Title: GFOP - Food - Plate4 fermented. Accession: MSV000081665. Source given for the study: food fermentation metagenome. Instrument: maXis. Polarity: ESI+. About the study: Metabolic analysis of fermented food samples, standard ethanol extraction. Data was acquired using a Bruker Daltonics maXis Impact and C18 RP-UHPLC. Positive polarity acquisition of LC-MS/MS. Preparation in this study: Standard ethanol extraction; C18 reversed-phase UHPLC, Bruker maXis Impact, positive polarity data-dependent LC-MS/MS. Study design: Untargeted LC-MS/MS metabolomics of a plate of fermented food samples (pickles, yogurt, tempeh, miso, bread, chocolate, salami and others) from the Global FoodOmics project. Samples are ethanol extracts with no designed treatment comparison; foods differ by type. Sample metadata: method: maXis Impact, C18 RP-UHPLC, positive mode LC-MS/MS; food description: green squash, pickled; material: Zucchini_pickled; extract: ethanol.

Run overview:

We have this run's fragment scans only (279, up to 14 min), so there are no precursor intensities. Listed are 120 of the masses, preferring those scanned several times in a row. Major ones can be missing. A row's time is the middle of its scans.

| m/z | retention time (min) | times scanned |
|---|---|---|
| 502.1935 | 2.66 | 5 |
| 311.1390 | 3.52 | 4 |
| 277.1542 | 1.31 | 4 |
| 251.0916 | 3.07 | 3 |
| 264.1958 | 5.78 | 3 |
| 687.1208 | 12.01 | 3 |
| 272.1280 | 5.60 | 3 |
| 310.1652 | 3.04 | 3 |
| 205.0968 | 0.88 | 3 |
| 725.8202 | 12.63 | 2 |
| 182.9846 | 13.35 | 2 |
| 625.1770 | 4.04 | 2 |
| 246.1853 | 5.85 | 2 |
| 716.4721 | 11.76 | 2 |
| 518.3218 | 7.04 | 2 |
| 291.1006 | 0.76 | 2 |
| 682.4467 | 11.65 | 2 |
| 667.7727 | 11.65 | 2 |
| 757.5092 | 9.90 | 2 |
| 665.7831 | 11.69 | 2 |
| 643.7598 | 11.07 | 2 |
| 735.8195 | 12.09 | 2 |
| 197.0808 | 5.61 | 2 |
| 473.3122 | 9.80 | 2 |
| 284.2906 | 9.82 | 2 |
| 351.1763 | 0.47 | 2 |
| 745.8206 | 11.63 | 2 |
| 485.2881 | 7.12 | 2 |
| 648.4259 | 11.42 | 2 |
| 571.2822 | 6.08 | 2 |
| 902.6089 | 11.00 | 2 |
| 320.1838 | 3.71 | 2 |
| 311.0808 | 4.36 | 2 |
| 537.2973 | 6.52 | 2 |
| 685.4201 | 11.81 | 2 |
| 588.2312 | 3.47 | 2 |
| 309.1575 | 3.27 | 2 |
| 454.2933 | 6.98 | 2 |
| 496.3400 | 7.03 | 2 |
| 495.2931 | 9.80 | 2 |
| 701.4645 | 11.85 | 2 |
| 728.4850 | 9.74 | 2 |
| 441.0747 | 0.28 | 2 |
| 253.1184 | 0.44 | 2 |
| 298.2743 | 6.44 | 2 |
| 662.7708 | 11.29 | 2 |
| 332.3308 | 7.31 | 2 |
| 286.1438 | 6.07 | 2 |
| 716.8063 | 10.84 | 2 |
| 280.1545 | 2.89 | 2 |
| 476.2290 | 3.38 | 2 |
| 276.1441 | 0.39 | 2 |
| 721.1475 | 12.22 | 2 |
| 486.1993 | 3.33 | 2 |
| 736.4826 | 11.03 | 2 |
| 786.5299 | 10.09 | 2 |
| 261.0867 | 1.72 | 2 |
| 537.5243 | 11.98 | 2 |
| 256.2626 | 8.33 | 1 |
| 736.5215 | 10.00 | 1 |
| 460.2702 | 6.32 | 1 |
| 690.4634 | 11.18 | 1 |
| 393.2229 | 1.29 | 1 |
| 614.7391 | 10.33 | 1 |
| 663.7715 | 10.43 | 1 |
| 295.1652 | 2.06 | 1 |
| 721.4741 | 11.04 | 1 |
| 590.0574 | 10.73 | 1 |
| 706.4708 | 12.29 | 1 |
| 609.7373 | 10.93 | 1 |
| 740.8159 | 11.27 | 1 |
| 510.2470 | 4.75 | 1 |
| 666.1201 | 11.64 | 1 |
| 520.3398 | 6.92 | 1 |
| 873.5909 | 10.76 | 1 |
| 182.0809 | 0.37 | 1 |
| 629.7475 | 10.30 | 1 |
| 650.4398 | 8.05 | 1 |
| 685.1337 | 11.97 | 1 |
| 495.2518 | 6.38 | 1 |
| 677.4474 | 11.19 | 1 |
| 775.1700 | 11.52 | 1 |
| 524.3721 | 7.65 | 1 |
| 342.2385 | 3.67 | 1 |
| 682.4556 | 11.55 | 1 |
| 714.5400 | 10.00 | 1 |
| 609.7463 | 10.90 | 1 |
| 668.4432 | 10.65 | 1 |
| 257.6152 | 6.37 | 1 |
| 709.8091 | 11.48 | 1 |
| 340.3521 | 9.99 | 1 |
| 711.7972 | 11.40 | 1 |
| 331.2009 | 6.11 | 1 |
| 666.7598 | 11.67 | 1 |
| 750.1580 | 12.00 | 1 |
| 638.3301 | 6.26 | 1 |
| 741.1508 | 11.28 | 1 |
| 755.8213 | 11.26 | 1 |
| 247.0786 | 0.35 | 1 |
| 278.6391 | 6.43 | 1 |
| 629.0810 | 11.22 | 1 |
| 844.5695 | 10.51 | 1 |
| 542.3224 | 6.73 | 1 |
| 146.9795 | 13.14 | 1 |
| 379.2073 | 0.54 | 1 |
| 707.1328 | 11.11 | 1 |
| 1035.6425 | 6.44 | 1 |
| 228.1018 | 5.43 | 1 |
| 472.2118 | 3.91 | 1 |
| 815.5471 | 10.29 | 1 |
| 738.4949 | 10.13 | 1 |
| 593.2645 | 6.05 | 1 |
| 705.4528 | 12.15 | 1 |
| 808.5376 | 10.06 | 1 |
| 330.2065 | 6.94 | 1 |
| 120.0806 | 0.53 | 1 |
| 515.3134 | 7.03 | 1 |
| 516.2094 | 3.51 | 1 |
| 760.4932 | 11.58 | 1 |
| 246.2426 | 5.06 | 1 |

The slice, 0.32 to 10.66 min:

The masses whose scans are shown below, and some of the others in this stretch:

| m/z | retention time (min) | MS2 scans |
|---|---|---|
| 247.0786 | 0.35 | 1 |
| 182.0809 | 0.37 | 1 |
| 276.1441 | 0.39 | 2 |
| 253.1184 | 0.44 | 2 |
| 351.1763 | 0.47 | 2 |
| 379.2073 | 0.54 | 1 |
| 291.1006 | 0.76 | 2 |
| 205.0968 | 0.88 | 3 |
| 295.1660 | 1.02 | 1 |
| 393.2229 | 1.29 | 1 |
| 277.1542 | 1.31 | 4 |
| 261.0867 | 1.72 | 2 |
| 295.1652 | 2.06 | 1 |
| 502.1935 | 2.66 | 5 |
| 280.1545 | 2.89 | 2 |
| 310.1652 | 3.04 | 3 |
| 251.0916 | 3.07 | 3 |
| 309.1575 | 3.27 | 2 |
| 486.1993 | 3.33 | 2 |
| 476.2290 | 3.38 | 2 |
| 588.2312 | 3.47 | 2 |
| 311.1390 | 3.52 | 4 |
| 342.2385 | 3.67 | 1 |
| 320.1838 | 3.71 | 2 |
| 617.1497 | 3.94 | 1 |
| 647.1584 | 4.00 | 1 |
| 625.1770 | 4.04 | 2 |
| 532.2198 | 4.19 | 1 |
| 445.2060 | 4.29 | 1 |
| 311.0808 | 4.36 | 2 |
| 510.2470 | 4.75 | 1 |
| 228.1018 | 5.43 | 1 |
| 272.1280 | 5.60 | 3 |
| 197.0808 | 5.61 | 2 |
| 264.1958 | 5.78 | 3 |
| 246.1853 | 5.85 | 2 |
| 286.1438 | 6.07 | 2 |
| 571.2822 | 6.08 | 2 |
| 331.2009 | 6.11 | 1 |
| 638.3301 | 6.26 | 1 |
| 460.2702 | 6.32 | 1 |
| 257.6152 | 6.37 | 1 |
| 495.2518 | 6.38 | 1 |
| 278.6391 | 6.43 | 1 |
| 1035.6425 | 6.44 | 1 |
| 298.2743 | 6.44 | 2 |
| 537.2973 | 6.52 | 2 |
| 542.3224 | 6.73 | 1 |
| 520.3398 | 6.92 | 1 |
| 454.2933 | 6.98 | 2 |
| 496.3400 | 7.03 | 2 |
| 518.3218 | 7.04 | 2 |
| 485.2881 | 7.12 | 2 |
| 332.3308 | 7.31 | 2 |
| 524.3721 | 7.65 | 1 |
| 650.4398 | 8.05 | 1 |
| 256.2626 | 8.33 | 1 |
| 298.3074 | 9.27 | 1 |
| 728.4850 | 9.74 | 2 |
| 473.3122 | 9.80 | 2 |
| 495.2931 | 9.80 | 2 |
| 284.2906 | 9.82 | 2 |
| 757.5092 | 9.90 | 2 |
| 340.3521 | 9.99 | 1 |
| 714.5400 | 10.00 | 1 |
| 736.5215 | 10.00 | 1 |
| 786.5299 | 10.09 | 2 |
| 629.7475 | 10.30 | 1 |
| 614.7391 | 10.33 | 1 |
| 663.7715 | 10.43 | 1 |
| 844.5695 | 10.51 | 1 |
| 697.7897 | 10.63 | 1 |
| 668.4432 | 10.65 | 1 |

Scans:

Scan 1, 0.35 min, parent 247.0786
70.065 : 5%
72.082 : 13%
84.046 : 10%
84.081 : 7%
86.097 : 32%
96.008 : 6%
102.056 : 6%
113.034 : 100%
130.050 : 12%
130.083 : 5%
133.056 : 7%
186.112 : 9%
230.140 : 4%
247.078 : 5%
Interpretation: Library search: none. No formula scored well. Low-mass fragments fit 113.034 C4H5N2O2+, 96.008 C4H2NO2+, 84.081 C5H10N+, 70.065 C4H8N+.

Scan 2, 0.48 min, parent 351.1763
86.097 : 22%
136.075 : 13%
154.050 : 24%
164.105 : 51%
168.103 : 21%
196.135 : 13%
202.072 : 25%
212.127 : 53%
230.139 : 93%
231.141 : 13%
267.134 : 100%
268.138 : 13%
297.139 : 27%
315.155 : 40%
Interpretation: Ion C14H27N2O8+, likely [M+H]+ of C14H26N2O8; structure open. Confidence 0.98. Class: Carboxylic acids and derivatives.
Chance of each structure for C14H26N2O8 [M+H]+: 0.10 CC(C)CC(NCC(=O)C(O)C(O)C(O)CO)C(=O)NCC(=O)O (in silico); 0.04 CCC(C)C(NCC(=O)C(O)C(O)C(O)CO)C(=O)NCC(=O)O (in silico); 0.86 something else
Peak formulas, by exact mass: m/z 315.155 C14H23N2O6+ (loss of 2 H2O); m/z 267.134 C13H19N2O4+; m/z 230.139 C11H20NO4+ (loss of C3H7NO4); m/z 212.127 C11H18NO3+ (loss of C3H9NO5); m/z 202.072 C11H10N2O2+•; m/z 154.050 C7H8NO3+; m/z 136.075 C8H10NO+; m/z 86.097 C5H12N+

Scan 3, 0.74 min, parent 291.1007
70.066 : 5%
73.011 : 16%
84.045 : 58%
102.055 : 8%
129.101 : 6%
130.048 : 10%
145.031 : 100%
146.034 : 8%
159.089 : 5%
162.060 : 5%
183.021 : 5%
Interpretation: Formula C11H18N2O5S, ion [M+H]+. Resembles Glutamyl-S-allylcysteine (C=CCSCC(NC(=O)CCC(N)C(=O)O)C(=O)O) but not peak for peak; possibly an isomer.
Peak formulas, by exact mass: m/z 145.031 C6H9O2S+ (loss of C5H10N2O3); m/z 102.055 C4H8NO2+ (loss of C7H11NO3S); m/z 84.045 C4H6NO+; m/z 73.011 C3H5S+

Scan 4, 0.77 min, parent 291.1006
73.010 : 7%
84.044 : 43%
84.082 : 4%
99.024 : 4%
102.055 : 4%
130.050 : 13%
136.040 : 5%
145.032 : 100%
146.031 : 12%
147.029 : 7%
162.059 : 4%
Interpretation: [M+H]+ of C11H18N2O5S; best candidate, uncertain: CC=CSCC(NC(=O)CCC(N)C(=O)O)C(=O)O. Confidence 0.63. Class: Carboxylic acids and derivatives.
Chance of each structure for C11H18N2O5S [M+H]+: 0.63 CC=CSCC(NC(=O)CCC(N)C(=O)O)C(=O)O; 0.37 something else
Peak formulas, by exact mass: m/z 147.029 C5H7O5+ (loss of C6H12N2S); m/z 145.032 C6H9O2S+ (loss of C5H10N2O3); m/z 136.040 C7H6NO2+; m/z 130.050 C5H8NO3+ (loss of C6H11NO2S); m/z 84.044 C4H6NO+

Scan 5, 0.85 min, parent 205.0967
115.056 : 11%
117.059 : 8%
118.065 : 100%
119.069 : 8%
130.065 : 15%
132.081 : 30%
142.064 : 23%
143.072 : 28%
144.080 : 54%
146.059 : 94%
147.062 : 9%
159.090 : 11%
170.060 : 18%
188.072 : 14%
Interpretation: Neutral formula C11H12N2O2 ([M+H]+); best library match Tryptophan, SMILES NC(Cc1c[nH]c2ccccc12)C(=O)O. Class: Organoheterocyclic compounds / Indoles and derivatives.
Peak formulas, by exact mass: m/z 170.060 C11H8NO+ (loss of H2O + NH3); m/z 146.059 C9H8NO+ (loss of C2H5NO); m/z 144.080 C10H10N+ (loss of CH3NO2); m/z 143.072 C10H9N+•; m/z 132.081 C9H10N+ from *Cc1c[nH]c2ccccc12; m/z 130.065 C9H8N+ indolylmethyl (quinolinium); m/z 118.065 C8H8N+ from *c1c[nH]c2ccccc12

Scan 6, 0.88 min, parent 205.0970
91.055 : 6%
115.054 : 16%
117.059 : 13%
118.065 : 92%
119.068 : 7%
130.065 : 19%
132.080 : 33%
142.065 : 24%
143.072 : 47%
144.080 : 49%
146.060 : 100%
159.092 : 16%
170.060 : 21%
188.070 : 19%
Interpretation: Putatively Tryptophan (C11H12N2O2, [M+H]+): C(c1c[nH]c2ccccc12)C(N)C(=O)O.
Peak formulas, by exact mass: m/z 188.070 C11H10NO2+ (loss of NH3); m/z 170.060 C11H8NO+ (loss of H2O + NH3); m/z 159.092 C10H11N2+ tryptophan immonium; m/z 146.060 C9H8NO+ (loss of C2H5NO); m/z 144.080 C10H10N+ (loss of CH3NO2); m/z 143.072 C10H9N+•; m/z 142.065 C10H8N+ (loss of CH5NO2); m/z 132.080 C9H10N+ from *Cc1c[nH]c2ccccc12; m/z 130.065 C9H8N+ indolylmethyl (quinolinium); m/z 118.065 C8H8N+ from *c1c[nH]c2ccccc12; m/z 115.054 C9H7+ (loss of C2H6N2O2); m/z 91.055 C7H7+ (loss of C4H6N2O2)

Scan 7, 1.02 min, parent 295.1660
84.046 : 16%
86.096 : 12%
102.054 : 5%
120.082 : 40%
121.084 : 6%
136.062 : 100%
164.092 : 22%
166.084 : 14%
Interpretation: Ion C15H23N2O4+, likely [M+H]+ of C15H22N2O4; structure open. Confidence 0.79. Class: Carboxylic acids and derivatives.
Chance of each structure for C15H22N2O4 [M+H]+: 0.12 H-Leu-Tyr-OH, CC(C)CC(N)C(=O)NC(Cc1ccc(O)cc1)C(=O)O; 0.03 Ile-Tyr, CCC(C)C(N)C(=O)NC(Cc1ccc(O)cc1)C(=O)O; 0.85 something else
Peak formulas, by exact mass: m/z 164.092 C6H14NO4+ (loss of C9H9N); m/z 136.062 C7H8N2O+•; m/z 120.082 C8H10N+ (loss of C7H13NO4); m/z 86.096 C5H12N+

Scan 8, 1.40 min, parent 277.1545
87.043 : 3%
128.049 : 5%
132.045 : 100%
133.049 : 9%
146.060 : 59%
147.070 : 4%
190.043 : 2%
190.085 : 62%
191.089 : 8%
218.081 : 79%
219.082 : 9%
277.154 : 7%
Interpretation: Tentative composition C15H21N2O3+. Confidence 0.81.
Chance of each structure for C15H21N2O3 [M]+: 0.13 C[N+](C)(C)CCOC(=O)CC1C(=O)Nc2ccccc21 (in silico); 0.87 something else
Peak formulas, by exact mass: m/z 277.154 C15H21N2O3+ precursor; m/z 218.081 C12H12NO3+ (loss of C3H9N); m/z 190.085 C11H12NO2+ (loss of C4H9NO); m/z 146.060 C9H8NO+ (loss of C6H13NO2); m/z 132.045 C8H6NO+ (loss of C7H15NO2); m/z 128.049 C9H6N+ (loss of C6H15NO3)

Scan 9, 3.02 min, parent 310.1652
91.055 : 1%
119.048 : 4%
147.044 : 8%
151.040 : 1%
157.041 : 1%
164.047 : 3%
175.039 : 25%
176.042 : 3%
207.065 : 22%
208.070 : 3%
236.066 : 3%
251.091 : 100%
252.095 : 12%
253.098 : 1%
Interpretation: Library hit: Sinapine; C16H24NO5; [M]+; COc1cc(C=CC(=O)OCC[N+](C)(C)C)cc(OC)c1O. Stereochemistry is not determined. Compound class: Cinnamic acids and derivatives.
Peak formulas, by exact mass: m/z 251.091 C13H15O5+ from *CCOC(=O)C=Cc1cc(OC)c(O)c(OC)c1; m/z 207.065 C11H11O4+ from *C(=O)C=Cc1cc(OC)c(O)c(OC)c1; m/z 147.044 C9H7O2+ coumaroyl acylium; m/z 119.048 C8H7O+ (loss of C8H17NO4)

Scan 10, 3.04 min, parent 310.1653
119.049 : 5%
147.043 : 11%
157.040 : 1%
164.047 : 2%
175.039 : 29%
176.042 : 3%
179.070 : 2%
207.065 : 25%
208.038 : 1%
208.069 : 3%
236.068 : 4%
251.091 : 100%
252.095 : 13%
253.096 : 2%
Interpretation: [M]+, C16H24NO5, O(C)c1cc(C=CC(=O)OCC[N+](C)(C)C)cc(OC)c1O, Sinapine [level 2].
Peak formulas, by exact mass: m/z 251.091 C13H15O5+ from *CCOC(=O)C=Cc1cc(OC)c(O)c(OC)c1; m/z 207.065 C11H11O4+ from *C(=O)C=Cc1cc(OC)c(O)c(OC)c1; m/z 179.070 C10H11O3+ from *C=Cc1cc(OC)c(O)c(OC)c1; m/z 147.043 C9H7O2+ coumaroyl acylium; m/z 119.049 C8H7O+ (loss of C8H17NO4)

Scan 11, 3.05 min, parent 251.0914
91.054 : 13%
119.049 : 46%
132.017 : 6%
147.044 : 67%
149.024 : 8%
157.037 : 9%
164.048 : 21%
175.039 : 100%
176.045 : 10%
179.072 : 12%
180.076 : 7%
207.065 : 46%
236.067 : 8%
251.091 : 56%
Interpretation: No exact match. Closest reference: Sinapic acid, COc1cc(C=CC(=O)O)cc(OC)c1O ([M+H-H2O]+ 207.0652), shifted by +44.0262 (+C2H4O). (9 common, 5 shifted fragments) Ion formula C13H15O5+. The link is tentative.
Peak formulas, by exact mass: m/z 251.091 C13H15O5+ precursor; m/z 207.065 C11H11O4+ (loss of C2H4O); m/z 175.039 C10H7O3+ (loss of C3H8O2); m/z 149.024 C8H5O3+ (loss of C5H10O2); m/z 147.044 C9H7O2+ (loss of C4H8O3); m/z 119.049 C8H7O+ (loss of C5H8O4); m/z 91.054 C7H7+ (loss of C6H8O5)

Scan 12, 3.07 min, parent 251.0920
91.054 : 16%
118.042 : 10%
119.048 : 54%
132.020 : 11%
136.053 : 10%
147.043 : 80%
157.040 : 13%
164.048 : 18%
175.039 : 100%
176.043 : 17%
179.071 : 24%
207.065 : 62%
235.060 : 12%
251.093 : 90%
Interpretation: Ion formula C13H15O5+; adduct and structure open. Confidence 1.00. Class: Cinnamic acids and derivatives.
Peak formulas, by exact mass: m/z 251.093 C13H15O5+ precursor; m/z 235.060 C12H11O5+ (loss of CH4); m/z 207.065 C11H11O4+ (loss of C2H4O); m/z 179.071 C10H11O3+ (loss of C3H4O2); m/z 175.039 C10H7O3+ (loss of C3H8O2); m/z 147.043 C9H7O2+ (loss of C4H8O3); m/z 91.054 C7H7+ (loss of C6H8O5)

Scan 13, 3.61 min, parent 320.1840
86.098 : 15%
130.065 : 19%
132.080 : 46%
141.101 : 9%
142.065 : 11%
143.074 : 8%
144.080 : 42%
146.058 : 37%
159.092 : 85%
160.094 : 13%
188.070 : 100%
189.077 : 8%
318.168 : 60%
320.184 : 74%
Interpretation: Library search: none. No formula scored well. Low-mass fragments fit 159.092 C10H11N2+, 144.080 C10H10N+, 142.065 C10H8N+, 132.080 C9H10N+, 130.065 C9H8N+.

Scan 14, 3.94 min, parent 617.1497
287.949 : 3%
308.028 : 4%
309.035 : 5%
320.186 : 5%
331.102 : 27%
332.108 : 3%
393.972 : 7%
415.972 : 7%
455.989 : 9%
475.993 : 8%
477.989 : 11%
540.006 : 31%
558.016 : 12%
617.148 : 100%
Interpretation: Ion formula C27H30NaO15+; adduct and structure open.

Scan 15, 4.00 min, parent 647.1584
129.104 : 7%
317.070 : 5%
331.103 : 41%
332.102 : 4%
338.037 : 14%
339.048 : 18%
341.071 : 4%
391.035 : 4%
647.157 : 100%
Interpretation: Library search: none. Ranked ion formulas (unconfirmed): C28H32NaO16+ 0.69. If right, neutral C28H32O16, [M+Na]+. If C28H32NaO16+: assigned product ions: 341.071 C11H17O12+, 331.103 C14H19O9+, 317.070 C9H17O12+.

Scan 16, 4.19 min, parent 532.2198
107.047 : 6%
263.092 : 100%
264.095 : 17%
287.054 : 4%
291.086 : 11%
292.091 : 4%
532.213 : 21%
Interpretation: Ion C27H34NO10+, likely [M+NH4]+ of C27H30O10; structure open. Confidence 0.70.
Chance of each structure for C27H30O10 [M+NH4]+: 0.10 CCOC(=O)C=Cc1cc(OC)c(OC(=O)C=Cc2cc(OC)c(OC(=O)CC)c(OC)c2)c(OC)c1 (in silico); 0.90 something else
Peak formulas, by exact mass: m/z 532.213 C27H34NO10+ precursor; m/z 291.086 C15H15O6+; m/z 263.092 C14H15O5+

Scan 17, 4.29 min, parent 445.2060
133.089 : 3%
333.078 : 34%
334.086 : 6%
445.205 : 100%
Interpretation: Tentatively 1-Octen-3-yl primeveroside, C=CC(CCCCC)OC1OC(COC2OCC(O)C(O)C2O)C(O)C(O)C1O or a related isomer (C19H34O10, [M+Na]+). Confidence 0.57. Class: Fatty Acyls. A better scan would help confirm this.
Chance of each structure for C19H34O10 [M+Na]+: 0.27 1-Octen-3-yl primeveroside, C=CC(CCCCC)OC1OC(COC2OCC(O)C(O)C2O)C(O)C(O)C1O; 0.73 something else
Peak formulas, by exact mass: m/z 445.205 C19H34NaO10+ precursor; m/z 333.078 C11H18NaO10+ (loss of C8H16)

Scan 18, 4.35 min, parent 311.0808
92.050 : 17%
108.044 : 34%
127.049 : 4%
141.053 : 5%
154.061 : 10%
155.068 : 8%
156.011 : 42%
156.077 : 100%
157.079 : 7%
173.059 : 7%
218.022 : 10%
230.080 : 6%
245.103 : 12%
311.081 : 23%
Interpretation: [M+H]+ of Sulfadimethoxine (C12H14N4O4S); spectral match. c1c(NS(=O)(=O)c2ccc(N)cc2)nc(OC)nc1OC Ambiguous: Sulfadoxine (COc1ncnc(NS(=O)(=O)c2ccc(N)cc2)c1OC) fits too.
Peak formulas, by exact mass: m/z 311.081 C12H15N4O4S+ precursor; m/z 245.103 C12H13N4O2+ (loss of H2O2S); m/z 218.022 C6H8N3O4S+ (loss of C6H7N); m/z 156.077 C6H10N3O2+ (loss of C6H5NO2S); m/z 156.011 C6H6NO2S+ (loss of C6H9N3O2); m/z 154.061 C6H8N3O2+ (loss of C6H7NO2S); m/z 127.049 C5H7N2O2+ (loss of C7H8N2O2S); m/z 108.044 C6H6NO+; m/z 92.050 C6H6N+

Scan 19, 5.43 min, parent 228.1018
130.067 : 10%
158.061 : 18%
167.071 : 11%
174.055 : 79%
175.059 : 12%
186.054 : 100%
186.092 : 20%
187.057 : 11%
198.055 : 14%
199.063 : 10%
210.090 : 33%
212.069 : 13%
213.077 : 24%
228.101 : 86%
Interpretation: [M+H]+ of C14H13NO2, probably 2,2-dimethyl-4aH-pyrano[3,2-c]quinolin-5-one, CC1(C)C=CC2C(=O)N=c3ccccc3=C2O1. Confidence 0.72. Class: Quinolines and derivatives.
Chance of each structure for C14H13NO2 [M+H]+: 0.72 2,2-dimethyl-4aH-pyrano[3,2-c]quinolin-5-one, CC1(C)C=CC2C(=O)N=c3ccccc3=C2O1; 0.28 something else
Peak formulas, by exact mass: m/z 228.101 C14H14NO2+ precursor; m/z 213.077 C13H11NO2+•; m/z 212.069 C13H10NO2+ (loss of CH4); m/z 210.090 C14H12NO+ (loss of H2O); m/z 199.063 C12H9NO2+•; m/z 198.055 C12H8NO2+ (loss of C2H6); m/z 186.092 C12H12NO+ (loss of C2H2O); m/z 186.054 C11H8NO2+ (loss of C3H6); m/z 174.055 C10H8NO2+ (loss of C4H6)

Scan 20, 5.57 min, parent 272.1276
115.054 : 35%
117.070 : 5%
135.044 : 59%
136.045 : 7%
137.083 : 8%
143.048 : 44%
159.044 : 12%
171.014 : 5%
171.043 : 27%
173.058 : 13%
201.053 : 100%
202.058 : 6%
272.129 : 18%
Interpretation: Level 2: Piperyline | C16H17NO3 | [M+H]+ | O=C(C=CC=Cc1ccc2c(c1)OCO2)N1CCCC1 Isomers are not excluded.
Peak formulas, by exact mass: m/z 272.129 C16H18NO3+ precursor; m/z 201.053 C12H9O3+ from *C(=O)C=CC=Cc1ccc2c(c1)OCO2; m/z 171.043 C11H7O2+ (loss of C5H11NO); m/z 159.044 C10H7O2+ (loss of C6H11NO); m/z 135.044 C8H7O2+ (loss of C8H11NO); m/z 117.070 C9H9+ (loss of C7H9NO3); m/z 115.054 C9H7+ (loss of C7H11NO3)

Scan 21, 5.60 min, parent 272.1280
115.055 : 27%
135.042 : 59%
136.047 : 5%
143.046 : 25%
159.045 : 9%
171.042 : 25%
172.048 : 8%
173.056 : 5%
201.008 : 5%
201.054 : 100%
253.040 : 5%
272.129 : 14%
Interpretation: Piperyline, C16H17NO3, [M+H]+, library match (level 2). SMILES O=C(C=CC=Cc1ccc2c(c1)OCO2)N1CCCC1.
Peak formulas, by exact mass: m/z 272.129 C16H18NO3+ precursor; m/z 201.054 C12H9O3+ from *C(=O)C=CC=Cc1ccc2c(c1)OCO2; m/z 115.055 C9H7+ (loss of C7H11NO3)

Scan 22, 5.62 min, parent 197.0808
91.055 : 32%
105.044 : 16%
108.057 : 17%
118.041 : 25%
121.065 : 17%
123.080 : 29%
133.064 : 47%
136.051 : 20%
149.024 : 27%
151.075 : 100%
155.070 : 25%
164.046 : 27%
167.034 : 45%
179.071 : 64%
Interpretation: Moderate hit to Xanthoxylin, O=C(C)c1c(O)cc(OC)cc1OC; C10H12O4 as [M+H]+. The formula is firmer than the structure.
Peak formulas, by exact mass: m/z 179.071 C10H11O3+ (loss of H2O); m/z 167.034 C8H7O4+ (loss of C2H6); m/z 164.046 C9H8O3+•; m/z 155.070 C8H11O3+ (loss of C2H2O); m/z 151.075 C9H11O2+ (loss of CH2O2); m/z 149.024 C8H5O3+; m/z 133.064 C9H9O+ (loss of CH2O2 + H2O); m/z 123.080 C8H11O+ (loss of C2H2O3); m/z 121.065 C8H9O+ (loss of C2H4O3); m/z 118.041 C8H6O+•; m/z 108.057 C7H8O+•; m/z 91.055 C7H7+ (loss of C3H6O4)

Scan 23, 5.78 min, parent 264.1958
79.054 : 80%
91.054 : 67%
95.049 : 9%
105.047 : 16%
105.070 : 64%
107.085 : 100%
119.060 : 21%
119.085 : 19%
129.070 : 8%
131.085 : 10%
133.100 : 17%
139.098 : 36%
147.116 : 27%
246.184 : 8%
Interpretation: Tentatively Hydroxy-alpha-sanshool, CC=CC=CC=CCCC=CC(=O)NCC(C)(C)O or a related isomer (C16H25NO2, [M+H]+). Confidence 0.58.
Peak formulas, by exact mass: m/z 246.184 C16H24NO+ (loss of H2O); m/z 147.116 C11H15+ (loss of C5H11NO2); m/z 131.085 C10H11+ (loss of C6H15NO2); m/z 129.070 C10H9+; m/z 119.085 C9H11+ (loss of C7H15NO2); m/z 107.085 C8H11+ (loss of C8H15NO2); m/z 105.070 C8H9+ (loss of C8H17NO2); m/z 95.049 C6H7O+ (loss of C10H19NO); m/z 91.054 C7H7+ (loss of C9H19NO2); m/z 79.054 C6H7+ (loss of C10H19NO2)

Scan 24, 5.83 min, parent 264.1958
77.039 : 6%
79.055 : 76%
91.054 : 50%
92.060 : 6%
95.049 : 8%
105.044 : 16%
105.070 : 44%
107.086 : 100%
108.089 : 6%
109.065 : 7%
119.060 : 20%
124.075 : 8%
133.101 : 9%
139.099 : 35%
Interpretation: Ion formula C16H26NO2+; adduct and structure open. Confidence 1.00.
Peak formulas, by exact mass: m/z 133.101 C10H13+ (loss of C6H13NO2); m/z 124.075 C7H10NO+ (loss of C9H16O); m/z 109.065 C7H9O+ (loss of C9H17NO); m/z 107.086 C8H11+ (loss of C8H15NO2); m/z 105.070 C8H9+ (loss of C8H17NO2); m/z 95.049 C6H7O+ (loss of C10H19NO); m/z 91.054 C7H7+ (loss of C9H19NO2); m/z 79.055 C6H7+ (loss of C10H19NO2); m/z 77.039 C6H5+ (loss of C10H21NO2)

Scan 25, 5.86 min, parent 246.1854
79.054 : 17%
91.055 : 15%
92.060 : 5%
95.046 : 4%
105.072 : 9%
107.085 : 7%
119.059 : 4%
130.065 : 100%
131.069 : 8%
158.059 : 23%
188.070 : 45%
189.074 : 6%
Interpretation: Elutes with scan 23, and together they fit one molecule, C16H25NO2, as [M+H]+ there and [M+H-H2O]+ here. That would make the ion C16H24NO+.
Peak formulas, by exact mass: m/z 130.065 C9H8N+ (loss of C7H16O); m/z 107.085 C8H11+ (loss of C8H13NO); m/z 79.054 C6H7+ (loss of C10H17NO)

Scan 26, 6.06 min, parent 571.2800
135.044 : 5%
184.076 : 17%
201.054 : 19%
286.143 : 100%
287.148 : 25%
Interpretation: Ion formula C34H39N2O6+; adduct and structure open. Confidence 1.00. Class: Benzodioxoles.
Peak formulas, by exact mass: m/z 286.143 C17H20NO3+; m/z 201.054 C12H9O3+; m/z 184.076 C12H10NO+; m/z 135.044 C8H7O2+

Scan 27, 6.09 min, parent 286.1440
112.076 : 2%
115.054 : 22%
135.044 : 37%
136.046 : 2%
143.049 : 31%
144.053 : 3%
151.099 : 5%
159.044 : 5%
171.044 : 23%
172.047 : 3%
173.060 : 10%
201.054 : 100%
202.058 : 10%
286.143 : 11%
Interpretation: [M+H]+, C17H19NO3, O=C(C=CC=Cc1ccc2c(c1)OCO2)N1CCCCC1, Piperine [level 2] Isomers are not excluded.
Peak formulas, by exact mass: m/z 286.143 C17H20NO3+ precursor; m/z 201.054 C12H9O3+ from *C(=O)C=CC=Cc1ccc2c(c1)OCO2; m/z 173.060 C11H9O2+ from *C=CC=Cc1ccc2c(c1)OCO2; m/z 171.044 C11H7O2+ (loss of C6H13NO); m/z 159.044 C10H7O2+ (loss of C7H13NO); m/z 143.049 C10H7O+ (loss of C7H13NO2); m/z 135.044 C8H7O2+ (loss of C9H13NO); m/z 115.054 C9H7+ (loss of C8H13NO3); m/z 112.076 C6H10NO+ from *C(=O)N1CCCCC1

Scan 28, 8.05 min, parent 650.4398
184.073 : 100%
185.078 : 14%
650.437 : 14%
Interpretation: Tentatively the lipid PC 25:1;O (C33H64NO9P, [M+H]+). Confidence 0.68.
Peak formulas, by exact mass: m/z 650.437 C33H65NO9P+ precursor; m/z 184.073 C5H15NO4P+

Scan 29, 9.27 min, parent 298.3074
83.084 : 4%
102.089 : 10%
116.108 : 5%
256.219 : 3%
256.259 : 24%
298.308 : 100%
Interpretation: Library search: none. No formula scored well. Mass differences fit C3H6 to 256.259. Low-mass fragments fit 83.084 C6H11+.

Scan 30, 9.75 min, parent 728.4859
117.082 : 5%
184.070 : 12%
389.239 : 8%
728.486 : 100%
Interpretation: Tentative composition C39H71NO9P+. Confidence 0.78. Class: Glycerophospholipids.

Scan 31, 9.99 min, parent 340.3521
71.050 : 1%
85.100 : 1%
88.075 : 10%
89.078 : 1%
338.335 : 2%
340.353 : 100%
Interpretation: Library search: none. No formula scored well. Low-mass fragments fit 88.075 C4H10NO+, 85.100 C6H13+.

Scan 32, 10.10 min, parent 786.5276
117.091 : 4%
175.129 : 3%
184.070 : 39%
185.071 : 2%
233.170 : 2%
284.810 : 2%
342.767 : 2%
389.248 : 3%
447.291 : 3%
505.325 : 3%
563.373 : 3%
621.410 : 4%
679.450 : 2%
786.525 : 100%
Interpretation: Ion formula C42H77NO10P+; adduct and structure open. A better scan would help confirm this.

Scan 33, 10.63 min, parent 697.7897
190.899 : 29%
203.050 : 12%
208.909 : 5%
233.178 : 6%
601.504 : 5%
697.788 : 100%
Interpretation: Likely inorganic or metal-containing ion. Confidence 0.65.

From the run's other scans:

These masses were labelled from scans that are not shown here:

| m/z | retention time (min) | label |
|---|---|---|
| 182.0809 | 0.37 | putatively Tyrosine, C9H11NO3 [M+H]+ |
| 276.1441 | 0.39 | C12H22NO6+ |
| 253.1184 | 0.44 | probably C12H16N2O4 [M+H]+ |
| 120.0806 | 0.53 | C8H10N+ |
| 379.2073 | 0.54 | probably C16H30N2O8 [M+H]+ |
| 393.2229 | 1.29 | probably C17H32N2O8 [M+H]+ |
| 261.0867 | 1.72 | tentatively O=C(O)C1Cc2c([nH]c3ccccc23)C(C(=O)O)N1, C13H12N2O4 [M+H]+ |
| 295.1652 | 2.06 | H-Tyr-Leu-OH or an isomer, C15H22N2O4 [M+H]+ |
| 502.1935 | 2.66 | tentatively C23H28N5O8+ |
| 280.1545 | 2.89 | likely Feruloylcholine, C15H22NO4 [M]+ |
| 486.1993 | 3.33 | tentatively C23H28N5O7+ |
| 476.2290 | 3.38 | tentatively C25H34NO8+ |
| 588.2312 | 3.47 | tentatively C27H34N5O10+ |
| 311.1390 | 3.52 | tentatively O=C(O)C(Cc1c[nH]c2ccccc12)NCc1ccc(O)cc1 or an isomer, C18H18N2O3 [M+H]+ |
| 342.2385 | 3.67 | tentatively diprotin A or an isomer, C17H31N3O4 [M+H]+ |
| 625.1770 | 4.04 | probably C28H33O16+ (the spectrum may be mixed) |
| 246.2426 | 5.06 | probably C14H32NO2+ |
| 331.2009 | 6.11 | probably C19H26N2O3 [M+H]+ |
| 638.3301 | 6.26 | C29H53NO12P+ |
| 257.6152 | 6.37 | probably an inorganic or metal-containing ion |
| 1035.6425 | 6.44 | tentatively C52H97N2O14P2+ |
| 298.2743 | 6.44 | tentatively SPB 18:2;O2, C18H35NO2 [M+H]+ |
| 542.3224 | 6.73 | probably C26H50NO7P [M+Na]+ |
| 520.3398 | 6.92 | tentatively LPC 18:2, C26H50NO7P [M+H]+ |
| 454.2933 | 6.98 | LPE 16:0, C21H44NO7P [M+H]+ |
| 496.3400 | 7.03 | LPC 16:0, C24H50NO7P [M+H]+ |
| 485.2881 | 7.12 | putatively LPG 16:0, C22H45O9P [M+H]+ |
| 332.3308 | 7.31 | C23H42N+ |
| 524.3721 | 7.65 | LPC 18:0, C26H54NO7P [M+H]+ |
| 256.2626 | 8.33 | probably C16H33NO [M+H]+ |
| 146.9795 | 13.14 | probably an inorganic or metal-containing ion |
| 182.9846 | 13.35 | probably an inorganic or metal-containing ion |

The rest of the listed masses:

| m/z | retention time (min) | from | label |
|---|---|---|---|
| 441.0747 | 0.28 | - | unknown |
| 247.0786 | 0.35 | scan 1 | unknown |
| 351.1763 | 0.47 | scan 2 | probably C14H26N2O8 [M+H]+ |
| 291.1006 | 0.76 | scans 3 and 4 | tentatively Glutamyl-S-allylcysteine or an isomer, C11H18N2O5S [M+H]+ |
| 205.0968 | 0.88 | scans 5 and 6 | putatively Tryptophan, C11H12N2O2 [M+H]+ |
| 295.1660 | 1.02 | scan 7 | probably C15H22N2O4 [M+H]+ |
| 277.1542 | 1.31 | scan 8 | tentatively C15H21N2O3+ |
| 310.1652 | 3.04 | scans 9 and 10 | putatively Sinapine, C16H24NO5 [M]+ |
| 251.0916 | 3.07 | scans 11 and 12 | C13H15O5+ |
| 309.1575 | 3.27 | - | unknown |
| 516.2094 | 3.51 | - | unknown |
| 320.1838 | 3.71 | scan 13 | unknown |
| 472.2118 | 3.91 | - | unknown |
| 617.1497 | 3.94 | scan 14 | probably C27H30NaO15+ |
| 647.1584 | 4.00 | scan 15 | unknown |
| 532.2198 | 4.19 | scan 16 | probably C27H30O10 [M+NH4]+ |
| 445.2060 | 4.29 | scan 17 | tentatively 1-Octen-3-yl primeveroside or an isomer, C19H34O10 [M+Na]+ |
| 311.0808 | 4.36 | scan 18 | putatively Sulfadimethoxine or an isomer, C12H14N4O4S [M+H]+, often an added standard |
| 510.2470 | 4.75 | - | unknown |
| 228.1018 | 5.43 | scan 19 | likely 2,2-dimethyl-4aH-pyrano[3,2-c]quinolin-5-one, C14H13NO2 [M+H]+ |
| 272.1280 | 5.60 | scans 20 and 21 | putatively Piperyline, C16H17NO3 [M+H]+ |
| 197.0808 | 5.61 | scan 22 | tentatively Xanthoxylin or an isomer, C10H12O4 [M+H]+ |
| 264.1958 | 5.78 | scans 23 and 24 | tentatively Hydroxy-alpha-sanshool or an isomer, C16H25NO2 [M+H]+ |
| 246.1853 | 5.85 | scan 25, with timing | probably [M+H-H2O]+ of the molecule that gives 264.1958 (tentatively Hydroxy-alpha-sanshool or an isomer) |
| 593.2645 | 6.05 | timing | probably [2M+Na]+ of the molecule that gives 286.1438 (putatively Piperine) |
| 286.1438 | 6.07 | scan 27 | putatively Piperine, C17H19NO3 [M+H]+ |
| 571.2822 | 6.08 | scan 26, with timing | probably [2M+H]+ of the molecule that gives 286.1438 (putatively Piperine) |
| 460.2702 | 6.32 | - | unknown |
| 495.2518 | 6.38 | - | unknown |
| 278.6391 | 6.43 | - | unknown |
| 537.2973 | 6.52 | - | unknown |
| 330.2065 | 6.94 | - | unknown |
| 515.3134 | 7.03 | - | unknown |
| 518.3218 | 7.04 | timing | probably [M+Na]+ of the molecule that gives 496.3400 (LPC 16:0) |
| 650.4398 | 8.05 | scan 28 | tentatively PC 25:1;O, C33H64NO9P [M+H]+ |
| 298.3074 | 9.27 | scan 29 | unknown |
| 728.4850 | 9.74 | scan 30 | tentatively C39H71NO9P+ |
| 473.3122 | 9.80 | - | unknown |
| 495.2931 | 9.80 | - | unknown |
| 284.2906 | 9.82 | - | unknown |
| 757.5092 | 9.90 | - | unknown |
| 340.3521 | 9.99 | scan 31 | unknown |
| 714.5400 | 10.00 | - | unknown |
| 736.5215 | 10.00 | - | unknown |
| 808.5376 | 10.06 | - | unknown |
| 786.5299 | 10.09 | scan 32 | probably C42H77NO10P+ |
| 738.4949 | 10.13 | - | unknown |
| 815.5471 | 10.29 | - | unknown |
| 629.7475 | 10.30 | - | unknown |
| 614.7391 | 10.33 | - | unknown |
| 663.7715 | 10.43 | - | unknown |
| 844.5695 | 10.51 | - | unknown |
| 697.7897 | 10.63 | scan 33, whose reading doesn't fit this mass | unknown |
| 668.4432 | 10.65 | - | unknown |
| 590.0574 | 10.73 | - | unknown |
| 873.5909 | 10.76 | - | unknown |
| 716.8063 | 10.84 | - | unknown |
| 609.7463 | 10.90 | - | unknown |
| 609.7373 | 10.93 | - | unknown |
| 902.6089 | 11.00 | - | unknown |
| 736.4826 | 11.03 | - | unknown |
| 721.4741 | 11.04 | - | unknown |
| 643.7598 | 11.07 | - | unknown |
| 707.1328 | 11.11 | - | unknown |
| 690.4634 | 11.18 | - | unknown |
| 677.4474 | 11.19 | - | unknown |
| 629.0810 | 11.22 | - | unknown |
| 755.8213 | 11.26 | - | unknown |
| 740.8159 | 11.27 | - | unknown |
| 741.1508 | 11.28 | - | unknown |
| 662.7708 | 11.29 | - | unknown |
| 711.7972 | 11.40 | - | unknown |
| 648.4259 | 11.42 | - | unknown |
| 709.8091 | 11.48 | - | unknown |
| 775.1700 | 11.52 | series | likely an ethoxylated polymer, in a series 44.026 Da apart in neutral mass |
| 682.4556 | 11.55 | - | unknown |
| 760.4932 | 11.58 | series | likely an ethoxylated polymer, in a series 44.026 Da apart in neutral mass |
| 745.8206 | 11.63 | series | likely an ethoxylated polymer, in a series 44.026 Da apart in neutral mass |
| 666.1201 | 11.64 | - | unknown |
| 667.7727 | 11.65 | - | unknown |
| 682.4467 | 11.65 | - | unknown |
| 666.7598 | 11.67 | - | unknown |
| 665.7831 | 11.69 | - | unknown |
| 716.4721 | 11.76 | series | likely an ethoxylated polymer, in a series 44.026 Da apart in neutral mass |
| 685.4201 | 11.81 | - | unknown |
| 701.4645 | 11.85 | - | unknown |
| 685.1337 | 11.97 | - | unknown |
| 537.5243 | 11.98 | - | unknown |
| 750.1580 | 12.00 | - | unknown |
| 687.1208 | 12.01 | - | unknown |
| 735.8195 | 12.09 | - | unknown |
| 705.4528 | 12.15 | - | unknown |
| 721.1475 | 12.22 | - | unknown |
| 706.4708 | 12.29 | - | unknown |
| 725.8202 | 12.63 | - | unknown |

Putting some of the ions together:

- At 5.78 min, 2 masses probably come from one molecule, tentatively Hydroxy-alpha-sanshool or an isomer (C16H25NO2): 264.1958 [M+H]+ and 246.1853 [M+H-H2O]+.
- At 6.07 min, 3 masses probably come from one molecule, putatively Piperine (C17H19NO3): 286.1438 [M+H]+, 571.2822 [2M+H]+ and 593.2645 [2M+Na]+.
- At 7.03 min, 2 masses probably come from one molecule, LPC 16:0 (C24H50NO7P): 496.3400 [M+H]+ and 518.3218 [M+Na]+.